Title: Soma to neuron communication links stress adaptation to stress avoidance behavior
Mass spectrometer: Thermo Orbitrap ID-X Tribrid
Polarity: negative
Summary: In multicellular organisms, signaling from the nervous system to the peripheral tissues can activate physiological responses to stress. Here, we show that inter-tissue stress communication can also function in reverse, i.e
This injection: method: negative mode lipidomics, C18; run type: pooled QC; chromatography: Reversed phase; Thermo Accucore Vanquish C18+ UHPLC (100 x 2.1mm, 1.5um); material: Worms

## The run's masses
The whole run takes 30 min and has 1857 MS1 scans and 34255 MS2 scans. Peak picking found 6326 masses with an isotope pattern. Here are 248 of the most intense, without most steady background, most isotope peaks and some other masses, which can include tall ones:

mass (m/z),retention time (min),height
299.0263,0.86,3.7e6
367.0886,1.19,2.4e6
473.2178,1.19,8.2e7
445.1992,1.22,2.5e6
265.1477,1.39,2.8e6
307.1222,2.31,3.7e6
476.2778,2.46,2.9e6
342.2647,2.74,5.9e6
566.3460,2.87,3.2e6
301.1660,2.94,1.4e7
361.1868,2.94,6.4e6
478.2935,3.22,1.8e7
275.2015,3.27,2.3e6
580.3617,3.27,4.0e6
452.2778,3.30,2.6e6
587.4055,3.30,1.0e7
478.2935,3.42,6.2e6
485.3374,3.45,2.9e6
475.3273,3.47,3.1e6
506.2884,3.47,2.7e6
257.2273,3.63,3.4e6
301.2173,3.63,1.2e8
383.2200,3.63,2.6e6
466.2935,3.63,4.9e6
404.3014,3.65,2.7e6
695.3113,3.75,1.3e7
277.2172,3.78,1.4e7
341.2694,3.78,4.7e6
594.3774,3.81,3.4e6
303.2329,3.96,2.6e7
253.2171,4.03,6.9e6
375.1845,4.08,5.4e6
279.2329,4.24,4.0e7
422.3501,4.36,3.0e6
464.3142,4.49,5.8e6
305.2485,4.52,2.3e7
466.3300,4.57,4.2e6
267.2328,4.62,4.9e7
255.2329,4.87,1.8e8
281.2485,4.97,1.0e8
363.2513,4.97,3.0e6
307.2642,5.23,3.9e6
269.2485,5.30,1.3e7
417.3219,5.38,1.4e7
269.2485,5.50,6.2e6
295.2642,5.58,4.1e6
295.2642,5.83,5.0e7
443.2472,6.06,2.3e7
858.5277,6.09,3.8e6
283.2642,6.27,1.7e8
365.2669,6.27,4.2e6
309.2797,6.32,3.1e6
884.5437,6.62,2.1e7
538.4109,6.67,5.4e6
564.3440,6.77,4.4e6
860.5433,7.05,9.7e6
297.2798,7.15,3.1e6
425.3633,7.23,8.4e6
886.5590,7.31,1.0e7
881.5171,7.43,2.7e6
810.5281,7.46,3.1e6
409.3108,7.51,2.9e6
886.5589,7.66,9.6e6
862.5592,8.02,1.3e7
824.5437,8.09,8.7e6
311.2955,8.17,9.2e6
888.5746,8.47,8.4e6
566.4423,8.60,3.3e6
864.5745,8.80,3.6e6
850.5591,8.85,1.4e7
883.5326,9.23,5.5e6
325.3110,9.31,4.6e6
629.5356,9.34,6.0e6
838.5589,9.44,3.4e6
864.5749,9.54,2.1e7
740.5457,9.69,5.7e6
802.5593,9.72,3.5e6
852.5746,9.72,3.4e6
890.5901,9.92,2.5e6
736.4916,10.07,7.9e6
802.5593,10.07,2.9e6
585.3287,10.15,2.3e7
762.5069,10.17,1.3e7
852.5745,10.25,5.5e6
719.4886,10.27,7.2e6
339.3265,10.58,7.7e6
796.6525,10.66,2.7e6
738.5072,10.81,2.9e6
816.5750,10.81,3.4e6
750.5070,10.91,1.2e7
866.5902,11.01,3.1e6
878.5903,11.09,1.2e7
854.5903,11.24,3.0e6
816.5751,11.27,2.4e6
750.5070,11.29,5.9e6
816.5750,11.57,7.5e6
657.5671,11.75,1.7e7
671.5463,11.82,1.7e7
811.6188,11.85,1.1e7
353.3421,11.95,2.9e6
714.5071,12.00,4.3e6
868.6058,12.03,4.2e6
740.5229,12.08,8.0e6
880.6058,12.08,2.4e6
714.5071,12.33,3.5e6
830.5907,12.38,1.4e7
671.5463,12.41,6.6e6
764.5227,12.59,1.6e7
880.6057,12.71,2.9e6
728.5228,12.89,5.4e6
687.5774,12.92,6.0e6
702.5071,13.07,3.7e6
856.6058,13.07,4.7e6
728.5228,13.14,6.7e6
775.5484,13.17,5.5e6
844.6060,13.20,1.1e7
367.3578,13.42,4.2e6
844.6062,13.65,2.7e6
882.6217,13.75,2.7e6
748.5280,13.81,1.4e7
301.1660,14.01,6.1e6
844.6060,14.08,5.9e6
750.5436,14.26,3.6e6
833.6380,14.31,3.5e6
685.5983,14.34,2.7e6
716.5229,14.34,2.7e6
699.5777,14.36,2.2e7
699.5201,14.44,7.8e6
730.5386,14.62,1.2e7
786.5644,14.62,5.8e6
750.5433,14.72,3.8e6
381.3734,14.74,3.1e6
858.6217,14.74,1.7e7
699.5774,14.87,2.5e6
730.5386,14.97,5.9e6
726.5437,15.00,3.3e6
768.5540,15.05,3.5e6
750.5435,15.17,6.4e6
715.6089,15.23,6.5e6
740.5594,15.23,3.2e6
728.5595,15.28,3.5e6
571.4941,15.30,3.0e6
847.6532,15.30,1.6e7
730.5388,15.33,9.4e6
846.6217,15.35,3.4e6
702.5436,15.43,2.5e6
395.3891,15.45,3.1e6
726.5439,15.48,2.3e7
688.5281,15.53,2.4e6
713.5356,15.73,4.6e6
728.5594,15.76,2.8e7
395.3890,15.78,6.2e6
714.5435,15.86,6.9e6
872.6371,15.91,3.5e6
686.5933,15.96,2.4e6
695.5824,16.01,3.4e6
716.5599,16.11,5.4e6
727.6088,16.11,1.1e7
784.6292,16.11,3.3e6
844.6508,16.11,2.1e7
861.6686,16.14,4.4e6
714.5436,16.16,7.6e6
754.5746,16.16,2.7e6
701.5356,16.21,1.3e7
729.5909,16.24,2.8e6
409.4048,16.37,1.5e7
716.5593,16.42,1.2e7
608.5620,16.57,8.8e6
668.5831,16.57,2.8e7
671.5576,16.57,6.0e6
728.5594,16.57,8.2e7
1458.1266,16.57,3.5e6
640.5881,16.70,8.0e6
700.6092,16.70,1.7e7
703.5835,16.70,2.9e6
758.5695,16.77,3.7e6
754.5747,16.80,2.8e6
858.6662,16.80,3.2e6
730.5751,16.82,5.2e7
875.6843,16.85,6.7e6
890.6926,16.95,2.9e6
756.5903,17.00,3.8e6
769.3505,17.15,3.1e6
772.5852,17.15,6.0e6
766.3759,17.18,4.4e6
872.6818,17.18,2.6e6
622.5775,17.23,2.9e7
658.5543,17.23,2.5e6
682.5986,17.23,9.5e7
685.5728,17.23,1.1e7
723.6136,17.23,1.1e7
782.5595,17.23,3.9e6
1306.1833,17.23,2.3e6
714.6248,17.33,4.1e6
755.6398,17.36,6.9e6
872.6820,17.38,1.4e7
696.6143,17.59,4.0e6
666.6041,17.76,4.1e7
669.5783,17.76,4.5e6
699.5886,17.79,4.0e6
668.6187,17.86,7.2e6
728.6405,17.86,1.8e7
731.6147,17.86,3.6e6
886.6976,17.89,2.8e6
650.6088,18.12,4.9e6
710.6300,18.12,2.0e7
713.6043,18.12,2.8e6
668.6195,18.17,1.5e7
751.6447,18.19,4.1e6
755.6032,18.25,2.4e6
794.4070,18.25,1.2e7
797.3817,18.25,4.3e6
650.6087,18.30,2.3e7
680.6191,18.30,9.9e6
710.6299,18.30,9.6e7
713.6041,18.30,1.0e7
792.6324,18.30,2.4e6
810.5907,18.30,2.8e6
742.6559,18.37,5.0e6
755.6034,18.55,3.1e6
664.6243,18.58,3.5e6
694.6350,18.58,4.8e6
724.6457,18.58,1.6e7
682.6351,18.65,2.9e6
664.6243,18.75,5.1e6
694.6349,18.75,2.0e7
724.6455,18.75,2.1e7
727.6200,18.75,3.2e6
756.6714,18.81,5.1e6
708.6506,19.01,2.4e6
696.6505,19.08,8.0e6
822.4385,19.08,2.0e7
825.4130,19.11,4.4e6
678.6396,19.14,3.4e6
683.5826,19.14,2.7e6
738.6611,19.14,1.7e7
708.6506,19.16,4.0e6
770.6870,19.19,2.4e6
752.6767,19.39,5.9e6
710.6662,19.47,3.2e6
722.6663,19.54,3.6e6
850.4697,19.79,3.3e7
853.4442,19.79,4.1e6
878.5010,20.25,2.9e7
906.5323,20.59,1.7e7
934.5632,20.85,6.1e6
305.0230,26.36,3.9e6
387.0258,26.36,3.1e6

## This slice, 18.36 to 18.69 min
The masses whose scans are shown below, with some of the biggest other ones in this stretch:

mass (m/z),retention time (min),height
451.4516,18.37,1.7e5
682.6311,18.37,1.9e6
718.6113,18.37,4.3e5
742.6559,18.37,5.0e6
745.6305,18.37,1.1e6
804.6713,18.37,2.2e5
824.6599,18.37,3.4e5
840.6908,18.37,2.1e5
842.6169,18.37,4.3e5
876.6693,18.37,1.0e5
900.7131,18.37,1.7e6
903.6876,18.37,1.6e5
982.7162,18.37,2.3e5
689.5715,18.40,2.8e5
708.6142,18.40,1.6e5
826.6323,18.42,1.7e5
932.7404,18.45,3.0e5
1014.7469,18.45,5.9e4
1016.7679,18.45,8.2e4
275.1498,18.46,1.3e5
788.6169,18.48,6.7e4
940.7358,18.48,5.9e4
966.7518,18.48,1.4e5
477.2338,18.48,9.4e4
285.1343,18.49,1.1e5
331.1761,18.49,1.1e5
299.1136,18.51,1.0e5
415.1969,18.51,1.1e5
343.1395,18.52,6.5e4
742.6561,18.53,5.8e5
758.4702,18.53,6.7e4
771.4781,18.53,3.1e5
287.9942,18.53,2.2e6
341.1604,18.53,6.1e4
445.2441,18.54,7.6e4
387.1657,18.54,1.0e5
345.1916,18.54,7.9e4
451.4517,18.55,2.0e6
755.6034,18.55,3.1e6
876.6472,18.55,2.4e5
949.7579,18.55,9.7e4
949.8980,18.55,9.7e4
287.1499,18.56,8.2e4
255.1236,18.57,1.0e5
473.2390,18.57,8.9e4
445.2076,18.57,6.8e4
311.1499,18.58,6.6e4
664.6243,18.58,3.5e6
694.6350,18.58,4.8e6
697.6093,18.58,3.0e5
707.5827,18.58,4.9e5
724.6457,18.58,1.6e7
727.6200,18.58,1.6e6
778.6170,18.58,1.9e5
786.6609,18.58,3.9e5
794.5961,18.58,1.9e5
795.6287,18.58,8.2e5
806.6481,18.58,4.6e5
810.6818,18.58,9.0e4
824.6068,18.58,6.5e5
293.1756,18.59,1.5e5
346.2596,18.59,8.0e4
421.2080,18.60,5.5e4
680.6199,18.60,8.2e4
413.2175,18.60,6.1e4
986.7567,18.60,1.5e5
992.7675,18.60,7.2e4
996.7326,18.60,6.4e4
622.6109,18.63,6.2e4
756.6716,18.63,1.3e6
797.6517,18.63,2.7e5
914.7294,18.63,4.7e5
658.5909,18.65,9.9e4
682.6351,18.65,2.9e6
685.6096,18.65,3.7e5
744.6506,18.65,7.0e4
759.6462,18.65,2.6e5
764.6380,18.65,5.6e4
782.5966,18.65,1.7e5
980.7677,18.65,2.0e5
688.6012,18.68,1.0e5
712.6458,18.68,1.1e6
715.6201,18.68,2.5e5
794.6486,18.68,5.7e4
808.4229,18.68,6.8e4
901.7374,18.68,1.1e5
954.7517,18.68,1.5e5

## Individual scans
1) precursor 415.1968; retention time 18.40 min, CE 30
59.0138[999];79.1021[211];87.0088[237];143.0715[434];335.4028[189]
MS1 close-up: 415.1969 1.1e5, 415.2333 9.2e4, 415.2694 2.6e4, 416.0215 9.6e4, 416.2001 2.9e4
Best ion formula, uncertain: C20H31O9-. The spectrum may be mixed.
Annotated peaks:
- 59.0138 C2H3O2-
- 87.0088 C3H3O3-
- 143.0715 C7H11O3-

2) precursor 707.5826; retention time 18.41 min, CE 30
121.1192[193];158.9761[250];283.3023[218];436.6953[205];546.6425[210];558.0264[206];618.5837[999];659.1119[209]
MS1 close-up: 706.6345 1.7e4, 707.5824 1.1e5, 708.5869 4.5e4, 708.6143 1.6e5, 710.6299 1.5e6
Best ion formula, uncertain: C43H79O7-. A better scan would help confirm this. Much of the strong signal is not assigned to this ion.

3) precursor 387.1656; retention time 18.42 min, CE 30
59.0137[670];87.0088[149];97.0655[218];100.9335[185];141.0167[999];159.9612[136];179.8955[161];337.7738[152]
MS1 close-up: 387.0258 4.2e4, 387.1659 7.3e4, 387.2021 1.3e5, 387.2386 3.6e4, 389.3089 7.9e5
Best ion formula, uncertain: C18H27O9-. A better scan would help confirm this. Much of the strong signal is not assigned to this ion. The spectrum may be mixed.

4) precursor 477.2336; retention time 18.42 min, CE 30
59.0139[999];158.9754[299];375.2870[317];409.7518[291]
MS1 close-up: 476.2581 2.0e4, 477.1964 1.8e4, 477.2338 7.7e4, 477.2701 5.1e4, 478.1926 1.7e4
Best ion formula, uncertain: C22H37O11-. The spectrum may be mixed.
Annotated peaks:
- 59.0139 C2H3O2-

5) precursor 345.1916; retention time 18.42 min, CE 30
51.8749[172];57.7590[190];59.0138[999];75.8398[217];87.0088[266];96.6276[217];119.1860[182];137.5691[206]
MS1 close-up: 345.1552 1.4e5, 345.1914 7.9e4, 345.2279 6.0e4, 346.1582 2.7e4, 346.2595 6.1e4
Best ion formula, uncertain: C17H29O7-. The spectrum may be mixed.
Annotated peaks:
- 59.0138 C2H3O2-
- 87.0088 C3H3O3-

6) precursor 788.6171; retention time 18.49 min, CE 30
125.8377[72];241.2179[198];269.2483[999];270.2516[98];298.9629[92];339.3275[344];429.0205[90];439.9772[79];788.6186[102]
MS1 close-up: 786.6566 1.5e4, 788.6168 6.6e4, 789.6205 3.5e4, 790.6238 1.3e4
Lipid PE 39:0 (C44H88NO8P, [M-H]-); chains and positions are not fixed.
Annotated peaks:
- 241.2179 C15H29O2-
- 269.2483 C17H33O2-
- 339.3275 C22H43O2-
- 788.6186 C44H87NO8P- precursor

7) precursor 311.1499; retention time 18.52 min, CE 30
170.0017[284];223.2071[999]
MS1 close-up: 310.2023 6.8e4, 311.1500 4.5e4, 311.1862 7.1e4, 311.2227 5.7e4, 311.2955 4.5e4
Best ion formula, uncertain: C16H23O6-. Another ion of the same compound would help confirm this. The spectrum may be mixed.

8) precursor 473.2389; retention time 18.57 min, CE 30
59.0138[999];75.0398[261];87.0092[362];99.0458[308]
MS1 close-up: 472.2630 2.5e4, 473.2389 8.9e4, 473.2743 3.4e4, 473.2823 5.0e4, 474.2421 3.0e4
Best ion formula, uncertain: C23H37O10-. Another ion of the same compound would help confirm this. The spectrum may be mixed.
Annotated peaks:
- 59.0138 C2H3O2-
- 87.0092 C3H3O3-
- 99.0458 C5H7O2-

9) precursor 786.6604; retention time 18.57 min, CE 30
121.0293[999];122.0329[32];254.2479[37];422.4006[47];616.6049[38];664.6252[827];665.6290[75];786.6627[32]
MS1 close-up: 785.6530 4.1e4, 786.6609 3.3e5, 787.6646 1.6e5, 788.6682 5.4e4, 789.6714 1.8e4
Best ion formula, uncertain: C49H88NO6-. Another ion of the same compound would help confirm this.
Annotated peaks:
- 121.0293 C7H5O2-
- 422.4006 C27H52NO2-
- 664.6252 C42H82NO4-
- 786.6627 C49H88NO6- precursor

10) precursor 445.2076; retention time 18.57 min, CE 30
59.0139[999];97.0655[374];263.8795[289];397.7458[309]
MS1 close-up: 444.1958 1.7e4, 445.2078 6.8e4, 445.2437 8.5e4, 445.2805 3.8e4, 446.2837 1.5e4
Best ion formula, uncertain: C21H33O10-. A better scan would help confirm this. The spectrum may be mixed.
Annotated peaks:
- 59.0139 C2H3O2-
- 97.0655 C6H9O-

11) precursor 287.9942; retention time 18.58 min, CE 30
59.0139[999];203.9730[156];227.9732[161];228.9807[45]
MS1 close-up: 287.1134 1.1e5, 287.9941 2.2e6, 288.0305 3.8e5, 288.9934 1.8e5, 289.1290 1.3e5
Mass differences fit C2H4O2 to 227.9732. Candidate ion formulas, none certain: C8H8N3O5P2- 0.62. Top candidate: [M-H]- of C8H9N3O5P2. Under C8H8N3O5P2-: fragments: 227.9732 C6H4N3O3P2-, 203.9730 C4H4N3O3P2-, 59.0139 C2H3O2-.

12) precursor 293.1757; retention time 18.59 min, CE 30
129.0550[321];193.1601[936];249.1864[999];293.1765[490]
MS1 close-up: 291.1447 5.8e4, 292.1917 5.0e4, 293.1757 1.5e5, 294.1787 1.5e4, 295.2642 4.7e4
Likely formula C17H26O4 ([M-H]-, ion C17H25O4-).
Annotated peaks:
- 129.0550 C6H9O3-
- 193.1601 C13H21O-
- 249.1864 C16H25O2- loss of CO2
- 293.1765 C17H25O4- precursor

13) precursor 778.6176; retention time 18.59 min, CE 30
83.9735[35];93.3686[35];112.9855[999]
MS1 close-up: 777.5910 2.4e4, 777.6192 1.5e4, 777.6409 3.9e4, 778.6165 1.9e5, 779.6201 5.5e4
Likely the lipid Cer 42:1;O3 (C42H83NO4, [M+CF3COO]-). Another ion of the same compound would help confirm this.
Annotated peaks:
- 112.9855 C2F3O2-

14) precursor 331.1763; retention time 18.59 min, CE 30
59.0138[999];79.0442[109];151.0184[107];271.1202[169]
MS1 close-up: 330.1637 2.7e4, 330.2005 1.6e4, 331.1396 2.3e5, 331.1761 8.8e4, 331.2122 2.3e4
The ion is C16H27O7-. A better scan would help confirm this. The spectrum may be mixed.
Annotated peaks:
- 59.0138 C2H3O2-

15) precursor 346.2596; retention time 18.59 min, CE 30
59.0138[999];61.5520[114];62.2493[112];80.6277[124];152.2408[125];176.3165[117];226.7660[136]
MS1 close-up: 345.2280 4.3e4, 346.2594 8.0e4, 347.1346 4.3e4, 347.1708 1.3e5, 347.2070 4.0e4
The ion is C18H36NO5-. A better scan would help confirm this.
Annotated peaks:
- 59.0138 C2H3O2-

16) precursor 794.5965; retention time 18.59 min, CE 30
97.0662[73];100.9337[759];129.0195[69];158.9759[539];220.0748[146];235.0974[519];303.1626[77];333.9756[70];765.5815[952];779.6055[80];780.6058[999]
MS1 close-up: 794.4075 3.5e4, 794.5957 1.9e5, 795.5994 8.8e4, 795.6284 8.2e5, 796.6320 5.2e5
No confident match or formula.

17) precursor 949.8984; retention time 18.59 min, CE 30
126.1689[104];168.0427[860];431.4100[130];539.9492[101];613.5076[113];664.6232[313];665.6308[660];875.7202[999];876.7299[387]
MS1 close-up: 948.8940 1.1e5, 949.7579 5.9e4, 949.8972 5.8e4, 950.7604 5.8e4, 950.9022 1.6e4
Best ion formula, uncertain: C60H118NO6-. What was isolated is the M+1 isotope of that ion. The spectrum may be mixed.

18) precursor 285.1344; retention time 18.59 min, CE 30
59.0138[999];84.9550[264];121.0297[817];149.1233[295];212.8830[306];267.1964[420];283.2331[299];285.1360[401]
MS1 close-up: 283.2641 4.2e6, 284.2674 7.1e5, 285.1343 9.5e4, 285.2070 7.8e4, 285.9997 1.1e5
Best ion formula, uncertain: C14H21O6-. A better scan would help confirm this. The spectrum may be mixed.
Annotated peaks:
- 59.0138 C2H3O2-
- 121.0297 C7H5O2-
- 285.1360 C14H21O6- precursor

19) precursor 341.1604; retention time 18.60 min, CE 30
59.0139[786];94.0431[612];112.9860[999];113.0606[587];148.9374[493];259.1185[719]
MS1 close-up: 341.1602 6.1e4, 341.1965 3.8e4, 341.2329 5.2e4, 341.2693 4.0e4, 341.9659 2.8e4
Best ion formula, uncertain: C17H25O7-. A better scan would help confirm this. The spectrum may be mixed.
Annotated peaks:
- 59.0139 C2H3O2-
- 94.0431 C6H6O-•
- 113.0606 C6H9O2-
- 259.1185 C12H19O6- loss of C5H6O

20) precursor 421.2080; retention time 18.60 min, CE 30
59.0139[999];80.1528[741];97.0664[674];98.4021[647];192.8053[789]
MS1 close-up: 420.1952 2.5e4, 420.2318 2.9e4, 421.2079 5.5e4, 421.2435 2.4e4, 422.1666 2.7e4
Best ion formula, uncertain: C19H33O10-. Another ion of the same compound would help confirm this. Much of the strong signal is not assigned to this ion.

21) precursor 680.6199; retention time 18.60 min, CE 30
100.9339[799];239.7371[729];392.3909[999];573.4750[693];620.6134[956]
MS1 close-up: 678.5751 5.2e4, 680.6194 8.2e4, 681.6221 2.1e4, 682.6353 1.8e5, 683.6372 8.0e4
Best ion formula, uncertain: C42H82NO5-. Much of the strong signal is not assigned to this ion.

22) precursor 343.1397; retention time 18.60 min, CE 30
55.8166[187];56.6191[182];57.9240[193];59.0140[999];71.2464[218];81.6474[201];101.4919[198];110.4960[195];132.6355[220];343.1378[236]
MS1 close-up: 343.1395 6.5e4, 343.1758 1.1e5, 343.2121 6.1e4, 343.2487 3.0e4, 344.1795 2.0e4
Best ion formula, uncertain: C16H23O8-. A better scan would help confirm this. Much of the strong signal is not assigned to this ion. The spectrum may be mixed.

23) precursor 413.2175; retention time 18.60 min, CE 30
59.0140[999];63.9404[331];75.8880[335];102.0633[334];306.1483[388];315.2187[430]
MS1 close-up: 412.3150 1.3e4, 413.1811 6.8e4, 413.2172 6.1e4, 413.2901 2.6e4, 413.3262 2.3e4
Best ion formula, uncertain: C21H33O8-. A better scan would help confirm this. The spectrum may be mixed.

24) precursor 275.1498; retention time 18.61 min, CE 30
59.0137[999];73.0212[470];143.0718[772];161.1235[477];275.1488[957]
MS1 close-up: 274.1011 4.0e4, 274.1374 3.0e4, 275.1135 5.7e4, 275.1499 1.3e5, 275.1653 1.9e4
Best ion formula, uncertain: C13H23O6-.
Annotated peaks:
- 59.0137 C2H3O2-
- 143.0718 C7H11O3-
- 275.1488 C13H23O6- precursor

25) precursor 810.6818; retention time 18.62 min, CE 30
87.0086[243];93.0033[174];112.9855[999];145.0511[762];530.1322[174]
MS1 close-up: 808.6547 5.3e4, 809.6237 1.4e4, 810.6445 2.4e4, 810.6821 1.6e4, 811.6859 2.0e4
No confident match or formula. The spectrum may be mixed.

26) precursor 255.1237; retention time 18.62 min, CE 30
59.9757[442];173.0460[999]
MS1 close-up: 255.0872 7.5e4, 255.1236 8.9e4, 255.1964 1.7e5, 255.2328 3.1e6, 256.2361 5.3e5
Best ion formula, uncertain: C13H19O5-. A better scan would help confirm this. The spectrum may be mixed.
Annotated peaks:
- 173.0460 C7H9O5- loss of C6H10

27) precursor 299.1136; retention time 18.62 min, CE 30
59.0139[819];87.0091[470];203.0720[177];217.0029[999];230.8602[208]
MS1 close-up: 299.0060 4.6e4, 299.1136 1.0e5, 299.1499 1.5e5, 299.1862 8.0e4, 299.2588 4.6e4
Best ion formula, uncertain: C14H19O7-. A better scan would help confirm this. The spectrum may be mixed.
Annotated peaks:
- 59.0139 C2H3O2-
- 87.0091 C3H3O3-
- 203.0720 C12H11O3-

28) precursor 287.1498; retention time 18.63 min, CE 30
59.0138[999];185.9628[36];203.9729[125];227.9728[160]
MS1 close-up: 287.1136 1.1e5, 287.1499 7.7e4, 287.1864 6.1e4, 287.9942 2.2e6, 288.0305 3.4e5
Best ion formula, uncertain: C14H23O6-. The spectrum may be mixed.
Annotated peaks:
- 59.0138 C2H3O2-

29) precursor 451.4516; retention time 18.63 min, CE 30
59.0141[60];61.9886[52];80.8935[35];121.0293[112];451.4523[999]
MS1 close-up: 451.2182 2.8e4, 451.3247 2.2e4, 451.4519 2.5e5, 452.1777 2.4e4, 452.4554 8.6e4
The ion is C30H59O2-.

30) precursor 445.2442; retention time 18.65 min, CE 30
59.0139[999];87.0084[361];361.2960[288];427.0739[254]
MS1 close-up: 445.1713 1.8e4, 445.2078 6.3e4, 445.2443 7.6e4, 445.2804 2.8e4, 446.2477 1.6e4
Best ion formula, uncertain: C22H37O9-. A better scan would help confirm this. The spectrum may be mixed.
Annotated peaks:
- 59.0139 C2H3O2-
- 87.0084 C3H3O3-

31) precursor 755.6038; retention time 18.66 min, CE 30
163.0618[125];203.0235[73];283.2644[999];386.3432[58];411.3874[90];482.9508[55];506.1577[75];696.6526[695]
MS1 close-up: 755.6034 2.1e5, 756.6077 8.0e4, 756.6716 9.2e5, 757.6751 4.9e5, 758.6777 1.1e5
Best ion formula, uncertain: C44H83O9-. A better scan would help confirm this.
Annotated peaks:
- 163.0618 C6H11O5-
- 283.2644 C18H35O2-

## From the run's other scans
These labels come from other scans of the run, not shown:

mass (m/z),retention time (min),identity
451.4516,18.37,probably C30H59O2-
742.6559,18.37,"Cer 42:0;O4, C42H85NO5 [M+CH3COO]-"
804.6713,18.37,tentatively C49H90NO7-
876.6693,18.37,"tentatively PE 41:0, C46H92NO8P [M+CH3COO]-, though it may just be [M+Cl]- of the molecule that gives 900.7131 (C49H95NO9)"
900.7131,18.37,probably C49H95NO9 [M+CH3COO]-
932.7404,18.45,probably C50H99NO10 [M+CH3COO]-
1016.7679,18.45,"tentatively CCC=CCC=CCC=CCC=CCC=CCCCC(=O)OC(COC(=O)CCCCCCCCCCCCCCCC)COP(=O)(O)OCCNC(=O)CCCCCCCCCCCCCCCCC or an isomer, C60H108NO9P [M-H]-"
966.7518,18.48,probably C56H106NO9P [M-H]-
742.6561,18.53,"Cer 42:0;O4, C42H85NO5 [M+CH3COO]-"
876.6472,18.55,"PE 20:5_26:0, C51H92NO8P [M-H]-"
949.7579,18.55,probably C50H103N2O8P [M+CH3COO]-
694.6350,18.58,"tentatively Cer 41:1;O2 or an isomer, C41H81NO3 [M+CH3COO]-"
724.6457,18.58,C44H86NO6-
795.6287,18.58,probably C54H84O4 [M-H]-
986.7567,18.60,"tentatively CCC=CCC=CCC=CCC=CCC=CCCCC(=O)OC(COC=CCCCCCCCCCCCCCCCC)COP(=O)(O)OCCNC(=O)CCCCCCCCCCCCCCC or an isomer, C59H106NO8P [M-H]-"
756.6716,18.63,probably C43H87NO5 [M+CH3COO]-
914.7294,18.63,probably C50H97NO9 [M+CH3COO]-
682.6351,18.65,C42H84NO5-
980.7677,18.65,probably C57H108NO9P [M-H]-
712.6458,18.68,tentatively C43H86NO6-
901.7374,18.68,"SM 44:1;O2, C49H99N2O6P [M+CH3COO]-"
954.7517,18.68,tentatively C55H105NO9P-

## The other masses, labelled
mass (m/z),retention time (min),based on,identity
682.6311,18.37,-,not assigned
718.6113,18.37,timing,probably [M+Cl]- of the molecule that gives 742.6559 (Cer 42:0;O4)
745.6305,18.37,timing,probably [M+NO3]- of the molecule that gives 742.6559 (Cer 42:0;O4)
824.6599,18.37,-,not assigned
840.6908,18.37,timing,probably [M-H]- of the molecule that gives 900.7131 (C49H95NO9)
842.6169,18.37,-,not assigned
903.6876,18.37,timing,probably [M+NO3]- of the molecule that gives 900.7131 (C49H95NO9)
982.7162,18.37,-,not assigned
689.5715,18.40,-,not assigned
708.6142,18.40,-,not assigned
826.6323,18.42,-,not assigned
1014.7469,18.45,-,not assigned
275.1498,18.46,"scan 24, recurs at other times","tentatively C13H23O6- (perhaps background, or a peak's tail)"
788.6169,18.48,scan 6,"PE 39:0, C44H88NO8P [M-H]-"
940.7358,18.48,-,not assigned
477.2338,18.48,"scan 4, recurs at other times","tentatively C22H37O11- (the spectrum may be mixed) (perhaps background, or a peak's tail)"
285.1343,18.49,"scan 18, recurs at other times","tentatively C14H21O6- (the spectrum may be mixed) (perhaps background, or a peak's tail)"
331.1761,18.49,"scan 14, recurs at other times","probably C16H27O7- (the spectrum may be mixed) (perhaps background, or a peak's tail)"
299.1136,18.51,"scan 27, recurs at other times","tentatively C14H19O7- (the spectrum may be mixed) (perhaps background, or a peak's tail)"
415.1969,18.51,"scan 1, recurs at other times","tentatively C20H31O9- (the spectrum may be mixed) (perhaps background, or a peak's tail)"
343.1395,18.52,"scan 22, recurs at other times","tentatively C16H23O8- (the spectrum may be mixed) (perhaps background, or a peak's tail)"
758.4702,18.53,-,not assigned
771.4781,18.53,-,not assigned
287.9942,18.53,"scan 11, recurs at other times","not assigned (perhaps background, or a peak's tail)"
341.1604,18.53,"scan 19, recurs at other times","tentatively C17H25O7- (the spectrum may be mixed) (perhaps background, or a peak's tail)"
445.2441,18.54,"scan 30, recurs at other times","tentatively C22H37O9- (the spectrum may be mixed) (perhaps background, or a peak's tail)"
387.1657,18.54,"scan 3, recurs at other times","tentatively C18H27O9- (the spectrum may be mixed) (perhaps background, or a peak's tail)"
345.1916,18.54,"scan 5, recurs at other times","tentatively C17H29O7- (the spectrum may be mixed) (perhaps background, or a peak's tail)"
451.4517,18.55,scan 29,probably C30H59O2-
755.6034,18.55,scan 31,tentatively C44H83O9-
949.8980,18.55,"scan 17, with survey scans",probably an isotope peak of 948.8948
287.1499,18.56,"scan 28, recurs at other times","tentatively C14H23O6- (the spectrum may be mixed) (perhaps background, or a peak's tail)"
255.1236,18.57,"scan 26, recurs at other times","tentatively C13H19O5- (the spectrum may be mixed) (perhaps background, or a peak's tail)"
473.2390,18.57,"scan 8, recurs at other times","tentatively C23H37O10- (the spectrum may be mixed) (perhaps background, or a peak's tail)"
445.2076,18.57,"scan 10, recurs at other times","tentatively C21H33O10- (the spectrum may be mixed) (perhaps background, or a peak's tail)"
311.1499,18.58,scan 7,tentatively C16H23O6- (the spectrum may be mixed)
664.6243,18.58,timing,probably [M-H]- of the molecule that gives 778.6170 (likely Cer 42:1;O3)
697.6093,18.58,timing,probably [M+NO3]- of the molecule that gives 694.6350 (tentatively Cer 41:1;O2 or an isomer)
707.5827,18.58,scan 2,tentatively C43H79O7- (the spectrum may be mixed)
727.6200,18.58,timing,probably [M+NO3]- of the molecule that gives 778.6170 (likely Cer 42:1;O3)
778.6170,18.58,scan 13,"likely Cer 42:1;O3, C42H83NO4 [M+CF3COO]-"
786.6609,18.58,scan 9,tentatively C49H88NO6-
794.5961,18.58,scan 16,not assigned
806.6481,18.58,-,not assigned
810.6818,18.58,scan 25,not assigned
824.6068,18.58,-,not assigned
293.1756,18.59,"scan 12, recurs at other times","probably C17H26O4 [M-H]- (perhaps background, or a peak's tail)"
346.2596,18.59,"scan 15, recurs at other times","probably C18H36NO5- (perhaps background, or a peak's tail)"
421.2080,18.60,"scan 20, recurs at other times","tentatively C19H33O10- (the spectrum may be mixed) (perhaps background, or a peak's tail)"
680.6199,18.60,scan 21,tentatively C42H82NO5- (the spectrum may be mixed)
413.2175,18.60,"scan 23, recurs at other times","tentatively C21H33O8- (the spectrum may be mixed) (perhaps background, or a peak's tail)"
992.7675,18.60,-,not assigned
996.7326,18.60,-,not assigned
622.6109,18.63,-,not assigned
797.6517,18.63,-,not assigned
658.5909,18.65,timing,probably [M+Cl]- of the molecule that gives 682.6351 (C40H81NO3)
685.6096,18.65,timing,probably [M+NO3]- of the molecule that gives 682.6351 (C40H81NO3)
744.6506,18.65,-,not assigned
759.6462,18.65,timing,probably [M+NO3]- of the molecule that gives 756.6716 (C43H87NO5)
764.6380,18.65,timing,probably [M-H+HCOONa]- of the molecule that gives 756.6716 (C43H87NO5)
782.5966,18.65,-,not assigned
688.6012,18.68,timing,probably [M+Cl]- of the molecule that gives 712.6458 (tentatively C41H83NO4)
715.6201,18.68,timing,probably [M+NO3]- of the molecule that gives 712.6458 (tentatively C41H83NO4)
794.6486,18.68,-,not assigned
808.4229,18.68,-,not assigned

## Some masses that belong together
- At 18.37 min, 3 masses probably come from one molecule, Cer 42:0;O4 (C42H85NO5): 742.6559 [M+CH3COO]-, 718.6113 [M+Cl]- and 745.6305 [M+NO3]-.
- At 18.37 min, 3 masses probably come from one molecule, C49H95NO9: 900.7131 [M+CH3COO]-, 840.6908 [M-H]- and 903.6876 [M+NO3]-.
- At 18.58 min, 3 masses probably come from one molecule, likely Cer 42:1;O3 (C42H83NO4): 778.6170 [M+CF3COO]-, 664.6243 [M-H]- and 727.6200 [M+NO3]-.
- At 18.58 min, 2 masses probably come from one molecule, tentatively Cer 41:1;O2 or an isomer (C41H81NO3): 694.6350 [M+CH3COO]- and 697.6093 [M+NO3]-.
- At 18.63 min, 3 masses probably come from one molecule, C43H87NO5: 756.6716 [M+CH3COO]-, 759.6462 [M+NO3]- and 764.6380 [M-H+HCOONa]-.
- At 18.65 min, 3 masses probably come from one molecule, C40H81NO3: 682.6351 [M+CH3COO]-, 658.5909 [M+Cl]- and 685.6096 [M+NO3]-.
- At 18.68 min, 3 masses probably come from one molecule, C41H83NO4: 712.6458 [M+CH3COO]-, 688.6012 [M+Cl]- and 715.6201 [M+NO3]-.